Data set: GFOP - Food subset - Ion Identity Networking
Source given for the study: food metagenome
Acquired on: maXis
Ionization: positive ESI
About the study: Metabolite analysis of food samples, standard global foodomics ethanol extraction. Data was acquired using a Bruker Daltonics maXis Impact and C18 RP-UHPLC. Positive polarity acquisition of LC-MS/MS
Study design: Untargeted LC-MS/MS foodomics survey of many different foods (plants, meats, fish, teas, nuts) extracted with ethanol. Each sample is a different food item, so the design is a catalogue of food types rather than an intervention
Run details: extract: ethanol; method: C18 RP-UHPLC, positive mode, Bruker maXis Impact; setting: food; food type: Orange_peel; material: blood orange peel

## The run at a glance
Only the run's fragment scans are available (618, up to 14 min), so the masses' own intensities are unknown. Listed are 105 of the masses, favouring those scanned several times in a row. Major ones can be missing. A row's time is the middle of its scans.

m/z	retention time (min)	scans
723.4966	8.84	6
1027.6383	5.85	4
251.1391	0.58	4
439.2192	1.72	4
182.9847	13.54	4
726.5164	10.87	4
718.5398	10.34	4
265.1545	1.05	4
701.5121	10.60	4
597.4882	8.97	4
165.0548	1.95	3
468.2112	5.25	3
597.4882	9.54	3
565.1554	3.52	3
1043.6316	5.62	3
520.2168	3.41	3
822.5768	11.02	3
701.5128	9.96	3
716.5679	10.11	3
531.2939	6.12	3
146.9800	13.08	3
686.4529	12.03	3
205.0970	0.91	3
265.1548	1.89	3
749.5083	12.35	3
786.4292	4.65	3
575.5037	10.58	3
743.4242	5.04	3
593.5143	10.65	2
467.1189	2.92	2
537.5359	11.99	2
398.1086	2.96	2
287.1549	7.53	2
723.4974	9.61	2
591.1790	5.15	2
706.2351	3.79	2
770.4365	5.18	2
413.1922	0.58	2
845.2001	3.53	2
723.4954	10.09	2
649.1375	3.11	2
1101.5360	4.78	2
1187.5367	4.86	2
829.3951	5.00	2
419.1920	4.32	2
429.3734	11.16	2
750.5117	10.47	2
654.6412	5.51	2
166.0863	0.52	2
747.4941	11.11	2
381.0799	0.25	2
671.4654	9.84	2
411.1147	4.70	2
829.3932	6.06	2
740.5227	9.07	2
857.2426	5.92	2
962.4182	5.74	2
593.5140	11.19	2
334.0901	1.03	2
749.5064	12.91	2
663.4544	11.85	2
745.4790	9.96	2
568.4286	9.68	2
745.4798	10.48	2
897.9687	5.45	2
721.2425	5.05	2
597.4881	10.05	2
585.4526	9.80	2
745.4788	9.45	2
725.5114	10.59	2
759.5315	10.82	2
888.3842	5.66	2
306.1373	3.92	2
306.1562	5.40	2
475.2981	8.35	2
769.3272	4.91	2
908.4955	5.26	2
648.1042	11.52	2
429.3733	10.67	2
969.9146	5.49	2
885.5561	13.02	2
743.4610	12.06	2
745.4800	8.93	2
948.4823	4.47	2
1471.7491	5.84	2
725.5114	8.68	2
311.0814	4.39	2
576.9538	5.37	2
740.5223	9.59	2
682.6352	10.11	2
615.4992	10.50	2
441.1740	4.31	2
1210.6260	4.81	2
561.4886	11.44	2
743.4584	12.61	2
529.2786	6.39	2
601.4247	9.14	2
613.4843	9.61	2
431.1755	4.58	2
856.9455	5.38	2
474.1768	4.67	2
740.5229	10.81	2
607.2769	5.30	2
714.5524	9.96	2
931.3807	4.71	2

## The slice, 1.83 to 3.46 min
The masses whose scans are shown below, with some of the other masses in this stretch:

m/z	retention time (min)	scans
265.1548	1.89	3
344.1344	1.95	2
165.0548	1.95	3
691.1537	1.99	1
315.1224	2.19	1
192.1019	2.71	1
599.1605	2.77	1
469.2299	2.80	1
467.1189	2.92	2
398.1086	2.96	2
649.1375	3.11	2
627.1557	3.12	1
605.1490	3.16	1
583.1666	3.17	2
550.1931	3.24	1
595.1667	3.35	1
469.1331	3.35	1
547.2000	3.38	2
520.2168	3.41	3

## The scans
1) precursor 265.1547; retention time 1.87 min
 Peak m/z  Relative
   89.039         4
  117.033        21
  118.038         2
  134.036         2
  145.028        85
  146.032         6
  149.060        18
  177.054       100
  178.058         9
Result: [M+H]+, C14H20N2O3, N(CCCCN)C(=O)C=Cc1ccc(O)c(OC)c1, Feruloylputrescine [level 2].
Annotated peaks: m/z 89.039 C7H5+; m/z 117.033 C8H5O+; m/z 145.028 C9H5O2+; m/z 149.060 C9H9O2+ (piece *C=Cc1ccc(O)c(OC)c1); m/z 177.054 C10H9O3+ feruloyl acylium

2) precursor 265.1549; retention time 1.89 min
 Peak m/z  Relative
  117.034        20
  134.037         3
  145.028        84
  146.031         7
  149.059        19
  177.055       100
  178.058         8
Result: Putatively Feruloylputrescine (C14H20N2O3, [M+H]+): COc1cc(C=CC(=O)NCCCCN)ccc1O.
Annotated peaks: m/z 117.034 C8H5O+; m/z 145.028 C9H5O2+; m/z 149.059 C9H9O2+ (piece *C=Cc1ccc(O)c(OC)c1); m/z 177.055 C10H9O3+ feruloyl acylium

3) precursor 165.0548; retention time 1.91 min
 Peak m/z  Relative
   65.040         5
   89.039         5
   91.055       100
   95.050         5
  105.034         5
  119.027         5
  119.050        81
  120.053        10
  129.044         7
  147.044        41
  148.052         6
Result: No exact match. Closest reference: 4-Hydroxyphenyllactic acid, CC(O)(C(=O)O)c1ccc(O)cc1 ([M+H]+ 183.0652), shifted by -18.0106 (-H2O). Ion formula C9H9O3+. Likely change: water lost: an anhydro form, or an in-source dehydration ion of the same compound. The link is tentative.
Annotated peaks: m/z 89.039 C7H5+; m/z 91.055 C7H7+; m/z 95.050 C6H7O+; m/z 105.034 C7H5O+; m/z 119.050 C8H7O+; m/z 147.044 C9H7O2+

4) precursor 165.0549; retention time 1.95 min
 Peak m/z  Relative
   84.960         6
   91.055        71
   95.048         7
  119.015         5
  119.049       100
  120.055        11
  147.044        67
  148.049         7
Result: Ion formula C9H9O3+; adduct and structure open.
Annotated peaks: m/z 91.055 C7H7+; m/z 119.049 C8H7O+; m/z 147.044 C9H7O2+

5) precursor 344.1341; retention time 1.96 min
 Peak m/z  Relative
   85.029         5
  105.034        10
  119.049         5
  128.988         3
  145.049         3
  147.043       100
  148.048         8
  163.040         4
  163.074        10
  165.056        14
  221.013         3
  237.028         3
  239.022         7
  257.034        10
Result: Ion C15H22NO8+, likely [M+NH4]+ of C15H18O8; structure open. A better scan would help confirm this.
Annotated peaks: m/z 85.029 C4H5O2+; m/z 105.034 C7H5O+; m/z 119.049 C8H7O+; m/z 147.043 C9H7O2+

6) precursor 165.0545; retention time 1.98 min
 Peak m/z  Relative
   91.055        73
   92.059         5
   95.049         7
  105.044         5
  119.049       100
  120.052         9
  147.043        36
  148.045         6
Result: Ion formula C9H9O3+; adduct and structure open. Class: Cinnamic acids and derivatives.
Annotated peaks: m/z 91.055 C7H7+; m/z 95.049 C6H7O+; m/z 119.049 C8H7O+; m/z 147.043 C9H7O2+

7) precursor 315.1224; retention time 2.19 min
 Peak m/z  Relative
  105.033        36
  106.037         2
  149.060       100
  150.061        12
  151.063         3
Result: [M+H]+ of C18H18O5; probably Diethylene glycol dibenzoate, O=C(OCCOCCOC(=O)c1ccccc1)c1ccccc1 or a near isomer.
Annotated peaks: m/z 105.033 C7H5O+; m/z 149.060 C9H9O2+
Possible structures for C18H18O5 [M+H]+ (probability): Diethylene glycol dibenzoate, O=C(OCCOCCOC(=O)c1ccccc1)c1ccccc1 (0.42); something else (0.58)

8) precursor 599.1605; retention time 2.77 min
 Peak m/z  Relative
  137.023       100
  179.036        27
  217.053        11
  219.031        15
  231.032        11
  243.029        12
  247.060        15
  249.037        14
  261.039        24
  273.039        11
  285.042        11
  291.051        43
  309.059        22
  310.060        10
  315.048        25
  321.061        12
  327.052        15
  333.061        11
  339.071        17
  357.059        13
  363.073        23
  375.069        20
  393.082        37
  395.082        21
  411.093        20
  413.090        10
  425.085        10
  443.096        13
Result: Ion C26H31O16+, likely [M+H]+ of C26H30O16; structure open.
Annotated peaks: m/z 137.023 C7H5O3+; m/z 243.029 C13H7O5+; m/z 247.060 C13H11O5+; m/z 261.039 C13H9O6+; m/z 273.039 C14H9O6+; m/z 291.051 C14H11O7+; m/z 309.059 C14H13O8+; m/z 315.048 C16H11O7+; m/z 321.061 C15H13O8+; m/z 327.052 C17H11O7+; m/z 333.061 C16H13O8+; m/z 339.071 C15H15O9+; m/z 357.059 C18H13O8+; m/z 363.073 C17H15O9+; m/z 393.082 C18H17O10+; m/z 395.082 C14H19O13+; m/z 411.093 C18H19O11+

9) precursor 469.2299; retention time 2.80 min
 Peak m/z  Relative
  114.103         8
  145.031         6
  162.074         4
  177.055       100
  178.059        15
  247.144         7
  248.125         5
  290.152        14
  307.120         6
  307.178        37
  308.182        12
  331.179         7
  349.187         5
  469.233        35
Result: Ion C21H33N4O8+, likely [M+H]+ of C21H32N4O8; structure open.
Annotated peaks: m/z 114.103 C5H12N3+; m/z 177.055 C10H9O3+; m/z 247.144 C14H19N2O2+; m/z 248.125 C9H18N3O5+; m/z 307.178 C15H23N4O3+; m/z 469.233 C21H33N4O8+ precursor

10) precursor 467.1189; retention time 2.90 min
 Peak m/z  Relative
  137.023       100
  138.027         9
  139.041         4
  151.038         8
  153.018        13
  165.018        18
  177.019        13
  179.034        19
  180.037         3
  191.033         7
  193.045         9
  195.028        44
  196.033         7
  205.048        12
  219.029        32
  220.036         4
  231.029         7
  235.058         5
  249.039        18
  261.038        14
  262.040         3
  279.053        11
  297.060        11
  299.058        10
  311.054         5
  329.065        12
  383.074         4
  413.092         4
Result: Ion C21H23O12+, likely [M+H]+ of C21H22O12; structure open.
Annotated peaks: m/z 137.023 C7H5O3+; m/z 153.018 C7H5O4+; m/z 165.018 C8H5O4+; m/z 177.019 C9H5O4+; m/z 179.034 C9H7O4+; m/z 191.033 C10H7O4+; m/z 195.028 C9H7O5+; m/z 219.029 C11H7O5+; m/z 231.029 C12H7O5+; m/z 249.039 C12H9O6+; m/z 297.060 C13H13O8+; m/z 329.065 C17H13O7+

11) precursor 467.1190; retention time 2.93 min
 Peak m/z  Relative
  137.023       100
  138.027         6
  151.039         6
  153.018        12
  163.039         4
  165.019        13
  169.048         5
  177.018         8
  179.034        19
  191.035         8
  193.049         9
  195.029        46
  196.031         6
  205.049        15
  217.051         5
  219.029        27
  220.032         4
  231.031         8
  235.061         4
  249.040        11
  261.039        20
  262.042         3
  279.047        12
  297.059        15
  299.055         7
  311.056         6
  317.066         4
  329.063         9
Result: Ion C21H23O12+, likely [M+H]+ of C21H22O12; structure open.
Annotated peaks: m/z 137.023 C7H5O3+; m/z 151.039 C8H7O3+; m/z 153.018 C7H5O4+; m/z 165.019 C8H5O4+; m/z 177.018 C9H5O4+; m/z 179.034 C9H7O4+; m/z 191.035 C10H7O4+; m/z 193.049 C10H9O4+; m/z 195.029 C9H7O5+; m/z 205.049 C11H9O4+; m/z 217.051 C12H9O4+; m/z 219.029 C11H7O5+; m/z 249.040 C12H9O6+; m/z 261.039 C13H9O6+; m/z 297.059 C13H13O8+; m/z 299.055 C16H11O6+

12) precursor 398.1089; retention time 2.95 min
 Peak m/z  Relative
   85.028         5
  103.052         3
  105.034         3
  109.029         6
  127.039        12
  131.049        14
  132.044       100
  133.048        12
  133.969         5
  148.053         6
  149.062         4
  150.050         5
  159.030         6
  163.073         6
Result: Ion C17H20NO10+, likely [M+H]+ of C17H19NO10; structure open.
Annotated peaks: m/z 85.028 C4H5O2+; m/z 109.029 C6H5O2+; m/z 127.039 C6H7O3+; m/z 131.049 C9H7O+; m/z 132.044 C8H6NO+
Possible structures for C17H19NO10 [M+H]+ (probability): O=C(O)CC(=O)OCC1OC(OC2C(O)=Nc3ccccc32)C(O)C(O)C1O (in silico) (0.18); something else (0.82)

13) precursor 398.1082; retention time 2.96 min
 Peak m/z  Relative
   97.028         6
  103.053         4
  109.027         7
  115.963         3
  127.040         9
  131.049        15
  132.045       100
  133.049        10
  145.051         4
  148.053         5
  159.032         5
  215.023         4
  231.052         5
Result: Ion C17H20NO10+, likely [M+H]+ of C17H19NO10; structure open.
Annotated peaks: m/z 97.028 C5H5O2+; m/z 127.040 C6H7O3+; m/z 131.049 C9H7O+; m/z 132.045 C8H6NO+
Possible structures for C17H19NO10 [M+H]+ (probability): O=C(O)CC(=O)OCC1OC(OC2C(O)=Nc3ccccc32)C(O)C(O)C1O (in silico) (0.18); something else (0.82)

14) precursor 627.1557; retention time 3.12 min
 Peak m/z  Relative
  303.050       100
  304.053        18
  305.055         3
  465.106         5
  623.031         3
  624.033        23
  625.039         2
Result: Ion formula C27H31O17+; adduct and structure open.
Annotated peaks: m/z 303.050 C15H11O7+; m/z 465.106 C21H21O12+
Possible structures (probability): Delphinidin 3,5-diglucoside, OCC1OC(Oc2cc3c(OC4OC(CO)C(O)C(O)C4O)cc(O)cc3[o+]c2-c2cc(O)c(O)c(O)c2)C(O)C(O)C1O as [M]+ (0.18); q-Gal-glu, O=c1c(OC2OC(CO)C(O)C(O)C2O)c(-c2ccc(O)c(O)c2)oc2cc(OC3OC(CO)C(O)C(O)C3O)cc(O)c12 as [M+H]+ (0.08); something else (0.74)

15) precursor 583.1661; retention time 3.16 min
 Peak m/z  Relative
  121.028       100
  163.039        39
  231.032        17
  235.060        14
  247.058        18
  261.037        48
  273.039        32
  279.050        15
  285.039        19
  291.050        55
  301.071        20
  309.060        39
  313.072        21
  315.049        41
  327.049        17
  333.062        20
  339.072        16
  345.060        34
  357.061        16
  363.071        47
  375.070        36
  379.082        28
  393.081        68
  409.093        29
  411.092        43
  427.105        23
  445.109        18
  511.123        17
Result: Ion C26H31O15+, likely [M+H]+ of C26H30O15; structure open.
Annotated peaks: m/z 121.028 C7H5O2+; m/z 163.039 C9H7O3+; m/z 235.060 C12H11O5+; m/z 273.039 C14H9O6+; m/z 279.050 C13H11O7+; m/z 285.039 C15H9O6+; m/z 291.050 C14H11O7+; m/z 301.071 C16H13O6+; m/z 309.060 C14H13O8+; m/z 313.072 C17H13O6+; m/z 315.049 C16H11O7+; m/z 327.049 C17H11O7+; m/z 333.062 C16H13O8+; m/z 339.072 C15H15O9+; m/z 345.060 C17H13O8+; m/z 357.061 C18H13O8+; m/z 363.071 C17H15O9+; m/z 375.070 C18H15O9+; m/z 393.081 C18H17O10+; m/z 411.092 C18H19O11+; m/z 511.123 C26H23O11+
Possible structures for C26H30O15 [M+H]+ (probability): O=C(CC(=O)c1c(O)c(C2OCC(O)C(O)C2O)c(O)c(C2OC(CO)C(O)C(O)C2O)c1O)c1ccc(O)cc1 (0.12); something else (0.88)

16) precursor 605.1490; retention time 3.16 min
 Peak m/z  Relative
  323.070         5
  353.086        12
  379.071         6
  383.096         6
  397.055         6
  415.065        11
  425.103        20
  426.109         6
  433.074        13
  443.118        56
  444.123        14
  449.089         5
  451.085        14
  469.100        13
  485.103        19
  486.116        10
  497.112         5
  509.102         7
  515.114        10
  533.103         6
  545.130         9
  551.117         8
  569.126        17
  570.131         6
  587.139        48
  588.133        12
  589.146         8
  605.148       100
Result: Elutes with scan 15, and the two masses fit one molecule, C26H30O15, as [M+H]+ there and [M+Na]+ here. Tentatively O=C(CC(=O)c1c(O)c(C2OCC(O)C(O)C2O)c(O)c(C2OC(CO)C(O)C(O)C2O)c1O)c1ccc(O)cc1 or a related isomer (C26H30O15, [M+Na]+).
Annotated peaks: m/z 379.071 C10H19O15+; m/z 397.055 C18H14NaO9+; m/z 425.103 C17H22NaO11+; m/z 433.074 C18H18NaO11+; m/z 469.100 C20H21O13+; m/z 485.103 C22H22NaO11+; m/z 515.114 C23H24NaO12+; m/z 545.130 C26H25O13+; m/z 587.139 C26H28NaO14+; m/z 605.148 C26H30NaO15+ precursor
Possible structures for C26H30O15 [M+Na]+ (probability): O=C(CC(=O)c1c(O)c(C2OCC(O)C(O)C2O)c(O)c(C2OC(CO)C(O)C(O)C2O)c1O)c1ccc(O)cc1 (0.37); something else (0.63)

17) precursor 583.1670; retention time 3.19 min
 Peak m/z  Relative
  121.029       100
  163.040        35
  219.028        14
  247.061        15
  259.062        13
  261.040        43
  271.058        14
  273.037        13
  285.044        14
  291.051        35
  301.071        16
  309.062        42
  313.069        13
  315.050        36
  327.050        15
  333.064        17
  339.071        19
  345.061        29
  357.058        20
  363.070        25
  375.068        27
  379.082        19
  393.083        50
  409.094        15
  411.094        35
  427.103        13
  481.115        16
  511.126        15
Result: Elutes with scan 16, and together they fit one molecule, C26H30O15, as [M+Na]+ there and [M+H]+ here. So this ion is probably C26H31O15+.
Annotated peaks: m/z 121.029 C7H5O2+; m/z 163.040 C9H7O3+; m/z 219.028 C11H7O5+; m/z 247.061 C13H11O5+; m/z 261.040 C13H9O6+; m/z 285.044 C8H13O11+; m/z 291.051 C14H11O7+; m/z 301.071 C16H13O6+; m/z 309.062 C14H13O8+; m/z 315.050 C16H11O7+; m/z 327.050 C17H11O7+; m/z 339.071 C15H15O9+; m/z 345.061 C17H13O8+; m/z 363.070 C17H15O9+; m/z 393.083 C18H17O10+; m/z 411.094 C18H19O11+; m/z 481.115 C25H21O10+; m/z 511.126 C26H23O11+
Possible structures for C26H30O15 [M+H]+ (probability): O=C(CC(=O)c1c(O)c(C2OCC(O)C(O)C2O)c(O)c(C2OC(CO)C(O)C(O)C2O)c1O)c1ccc(O)cc1 (0.12); something else (0.88)

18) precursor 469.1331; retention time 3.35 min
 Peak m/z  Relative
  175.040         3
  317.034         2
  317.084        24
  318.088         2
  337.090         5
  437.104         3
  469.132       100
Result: [M+Na]+ of C19H26O12; probably Gaultherin, COC(=O)c1ccccc1OC1OC(COC2OCC(O)C(O)C2O)C(O)C(O)C1O or a near isomer.
Annotated peaks: m/z 175.040 C10H7O3+; m/z 317.084 C11H18NaO9+; m/z 337.090 C14H18NaO8+; m/z 437.104 C18H22NaO11+; m/z 469.132 C19H26NaO12+ precursor
Possible structures for C19H26O12 [M+Na]+ (probability): Gaultherin, COC(=O)c1ccccc1OC1OC(COC2OCC(O)C(O)C2O)C(O)C(O)C1O (0.40); something else (0.60)

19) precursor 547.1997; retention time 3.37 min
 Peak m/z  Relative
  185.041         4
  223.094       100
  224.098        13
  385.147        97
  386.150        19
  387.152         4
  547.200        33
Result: Ion C22H36NaO14+, likely [M+Na]+ of C22H36O14; structure open.
Annotated peaks: m/z 185.041 C6H10NaO5+; m/z 223.094 C10H16NaO4+; m/z 385.147 C16H26NaO9+; m/z 547.200 C22H36NaO14+ precursor

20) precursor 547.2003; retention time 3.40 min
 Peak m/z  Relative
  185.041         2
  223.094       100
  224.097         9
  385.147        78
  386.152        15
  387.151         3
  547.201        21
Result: Ion C22H36NaO14+, likely [M+Na]+ of C22H36O14; structure open.
Annotated peaks: m/z 223.094 C10H16NaO4+; m/z 385.147 C16H26NaO9+; m/z 547.201 C22H36NaO14+ precursor

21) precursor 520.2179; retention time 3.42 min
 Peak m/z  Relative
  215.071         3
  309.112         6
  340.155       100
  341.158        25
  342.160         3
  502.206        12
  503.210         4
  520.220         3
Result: Ion formula C26H34NO10+; adduct and structure open.
Annotated peaks: m/z 309.112 C19H17O4+; m/z 340.155 C20H22NO4+; m/z 502.206 C26H32NO9+; m/z 520.220 C26H34NO10+ precursor

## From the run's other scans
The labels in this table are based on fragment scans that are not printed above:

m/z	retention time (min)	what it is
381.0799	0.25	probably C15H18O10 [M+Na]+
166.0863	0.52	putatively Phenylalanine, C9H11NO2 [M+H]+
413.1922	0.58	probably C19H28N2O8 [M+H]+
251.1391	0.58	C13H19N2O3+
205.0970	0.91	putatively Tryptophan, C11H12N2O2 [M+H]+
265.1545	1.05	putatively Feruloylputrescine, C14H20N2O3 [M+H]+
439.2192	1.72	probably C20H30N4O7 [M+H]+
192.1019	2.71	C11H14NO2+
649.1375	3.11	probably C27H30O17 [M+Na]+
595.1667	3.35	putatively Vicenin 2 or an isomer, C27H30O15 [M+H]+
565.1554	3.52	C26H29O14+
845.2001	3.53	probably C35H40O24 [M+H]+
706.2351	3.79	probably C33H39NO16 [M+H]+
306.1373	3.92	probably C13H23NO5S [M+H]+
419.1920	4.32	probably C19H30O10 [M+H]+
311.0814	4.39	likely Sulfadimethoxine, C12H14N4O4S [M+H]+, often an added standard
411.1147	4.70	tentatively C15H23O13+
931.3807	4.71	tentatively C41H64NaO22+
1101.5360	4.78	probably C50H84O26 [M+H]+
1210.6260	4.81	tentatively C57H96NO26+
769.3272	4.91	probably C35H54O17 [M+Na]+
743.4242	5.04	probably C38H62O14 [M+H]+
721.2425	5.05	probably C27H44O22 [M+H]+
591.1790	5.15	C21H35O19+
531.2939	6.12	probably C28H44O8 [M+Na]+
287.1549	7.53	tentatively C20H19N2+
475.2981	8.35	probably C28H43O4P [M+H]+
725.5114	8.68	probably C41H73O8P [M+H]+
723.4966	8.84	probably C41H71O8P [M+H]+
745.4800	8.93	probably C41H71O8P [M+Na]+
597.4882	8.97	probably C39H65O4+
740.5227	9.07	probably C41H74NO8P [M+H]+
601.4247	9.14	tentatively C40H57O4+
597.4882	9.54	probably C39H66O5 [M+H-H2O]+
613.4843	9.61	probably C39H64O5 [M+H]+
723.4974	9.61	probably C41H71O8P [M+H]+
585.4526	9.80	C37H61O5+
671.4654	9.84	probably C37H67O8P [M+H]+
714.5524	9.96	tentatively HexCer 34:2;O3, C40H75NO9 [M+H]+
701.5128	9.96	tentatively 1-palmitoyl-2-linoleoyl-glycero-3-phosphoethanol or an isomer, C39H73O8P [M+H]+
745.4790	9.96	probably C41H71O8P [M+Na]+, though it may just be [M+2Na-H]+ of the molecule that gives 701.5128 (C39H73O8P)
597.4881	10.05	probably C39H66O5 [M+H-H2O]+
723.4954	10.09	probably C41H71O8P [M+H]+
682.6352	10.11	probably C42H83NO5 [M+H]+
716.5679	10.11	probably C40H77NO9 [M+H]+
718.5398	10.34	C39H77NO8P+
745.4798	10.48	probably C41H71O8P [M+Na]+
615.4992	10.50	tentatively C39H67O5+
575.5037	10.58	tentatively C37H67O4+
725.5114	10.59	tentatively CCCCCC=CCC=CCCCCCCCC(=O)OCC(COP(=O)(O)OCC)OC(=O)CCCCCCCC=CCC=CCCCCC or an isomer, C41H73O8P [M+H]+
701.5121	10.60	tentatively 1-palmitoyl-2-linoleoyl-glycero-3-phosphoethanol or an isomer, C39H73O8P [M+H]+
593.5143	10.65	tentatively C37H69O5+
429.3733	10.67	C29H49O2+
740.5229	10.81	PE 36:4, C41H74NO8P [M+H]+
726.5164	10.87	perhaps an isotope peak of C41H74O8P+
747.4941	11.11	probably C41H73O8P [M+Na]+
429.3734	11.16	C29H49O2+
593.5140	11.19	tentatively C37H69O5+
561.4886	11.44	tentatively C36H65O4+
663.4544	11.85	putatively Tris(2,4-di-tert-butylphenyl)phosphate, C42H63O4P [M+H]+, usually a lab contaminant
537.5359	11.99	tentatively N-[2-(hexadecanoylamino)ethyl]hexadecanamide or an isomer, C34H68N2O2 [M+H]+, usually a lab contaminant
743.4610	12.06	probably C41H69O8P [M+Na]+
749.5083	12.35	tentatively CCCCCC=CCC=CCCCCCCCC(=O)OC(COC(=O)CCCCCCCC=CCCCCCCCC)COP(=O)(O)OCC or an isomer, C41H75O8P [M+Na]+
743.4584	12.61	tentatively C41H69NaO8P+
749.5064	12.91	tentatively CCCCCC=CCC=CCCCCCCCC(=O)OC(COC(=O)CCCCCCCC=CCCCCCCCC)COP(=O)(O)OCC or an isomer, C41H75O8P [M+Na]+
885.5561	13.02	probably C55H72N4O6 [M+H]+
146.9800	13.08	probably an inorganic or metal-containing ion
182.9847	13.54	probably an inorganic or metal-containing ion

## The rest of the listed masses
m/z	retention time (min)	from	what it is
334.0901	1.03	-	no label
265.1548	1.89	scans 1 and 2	putatively Feruloylputrescine, C14H20N2O3 [M+H]+
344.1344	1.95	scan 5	probably C15H18O8 [M+NH4]+
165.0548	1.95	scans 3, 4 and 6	C9H9O3+
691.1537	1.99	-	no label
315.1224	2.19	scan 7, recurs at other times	likely Diethylene glycol dibenzoate or an isomer, C18H18O5 [M+H]+, usually a lab contaminant (perhaps background, or a peak's tail)
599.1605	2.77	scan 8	probably C26H30O16 [M+H]+
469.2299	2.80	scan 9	probably C21H32N4O8 [M+H]+
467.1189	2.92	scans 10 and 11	probably C21H22O12 [M+H]+
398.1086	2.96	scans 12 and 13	probably C17H19NO10 [M+H]+
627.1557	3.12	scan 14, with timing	probably [M+H]+ of the molecule that gives 649.1375 (C27H30O17)
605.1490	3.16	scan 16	tentatively O=C(CC(=O)c1c(O)c(C2OCC(O)C(O)C2O)c(O)c(C2OC(CO)C(O)C(O)C2O)c1O)c1ccc(O)cc1 or an isomer, C26H30O15 [M+Na]+
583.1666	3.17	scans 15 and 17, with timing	probably [M+H]+ of the molecule that gives 605.1490 (C26H30O15)
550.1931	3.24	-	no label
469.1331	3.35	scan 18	likely Gaultherin or an isomer, C19H26O12 [M+Na]+
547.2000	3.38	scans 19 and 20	probably C22H36O14 [M+Na]+
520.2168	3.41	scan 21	C26H34NO10+
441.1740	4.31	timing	probably [M+Na]+ of the molecule that gives 419.1920 (C19H30O10)
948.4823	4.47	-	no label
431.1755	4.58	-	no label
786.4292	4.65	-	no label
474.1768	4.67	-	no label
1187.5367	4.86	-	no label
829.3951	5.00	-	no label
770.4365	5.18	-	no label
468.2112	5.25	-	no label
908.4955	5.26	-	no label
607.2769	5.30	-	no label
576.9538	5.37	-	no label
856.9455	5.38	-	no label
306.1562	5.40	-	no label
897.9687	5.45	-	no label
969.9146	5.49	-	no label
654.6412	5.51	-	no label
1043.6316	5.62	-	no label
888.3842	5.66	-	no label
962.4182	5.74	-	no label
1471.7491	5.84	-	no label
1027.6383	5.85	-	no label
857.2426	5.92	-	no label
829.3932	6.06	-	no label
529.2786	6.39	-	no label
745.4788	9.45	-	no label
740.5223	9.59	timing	probably [M+NH4]+ of the molecule that gives 723.4974 (C41H71O8P)
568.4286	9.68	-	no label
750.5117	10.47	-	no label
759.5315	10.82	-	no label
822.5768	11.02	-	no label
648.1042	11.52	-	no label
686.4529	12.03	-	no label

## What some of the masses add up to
- At 3.11 min, 2 masses probably come from one molecule, C27H30O17: 649.1375 [M+Na]+ and 627.1557 [M+H]+.
- At 3.16 min, 2 masses probably come from one molecule, tentatively O=C(CC(=O)c1c(O)c(C2OCC(O)C(O)C2O)c(O)c(C2OC(CO)C(O)C(O)C2O)c1O)c1ccc(O)cc1 or an isomer (C26H30O15): 605.1490 [M+Na]+ and 583.1666 [M+H]+.
- At 4.32 min, 2 masses probably come from one molecule, C19H30O10: 419.1920 [M+H]+ and 441.1740 [M+Na]+.
- At 9.61 min, 2 masses probably come from one molecule, C41H71O8P: 723.4974 [M+H]+ and 740.5223 [M+NH4]+.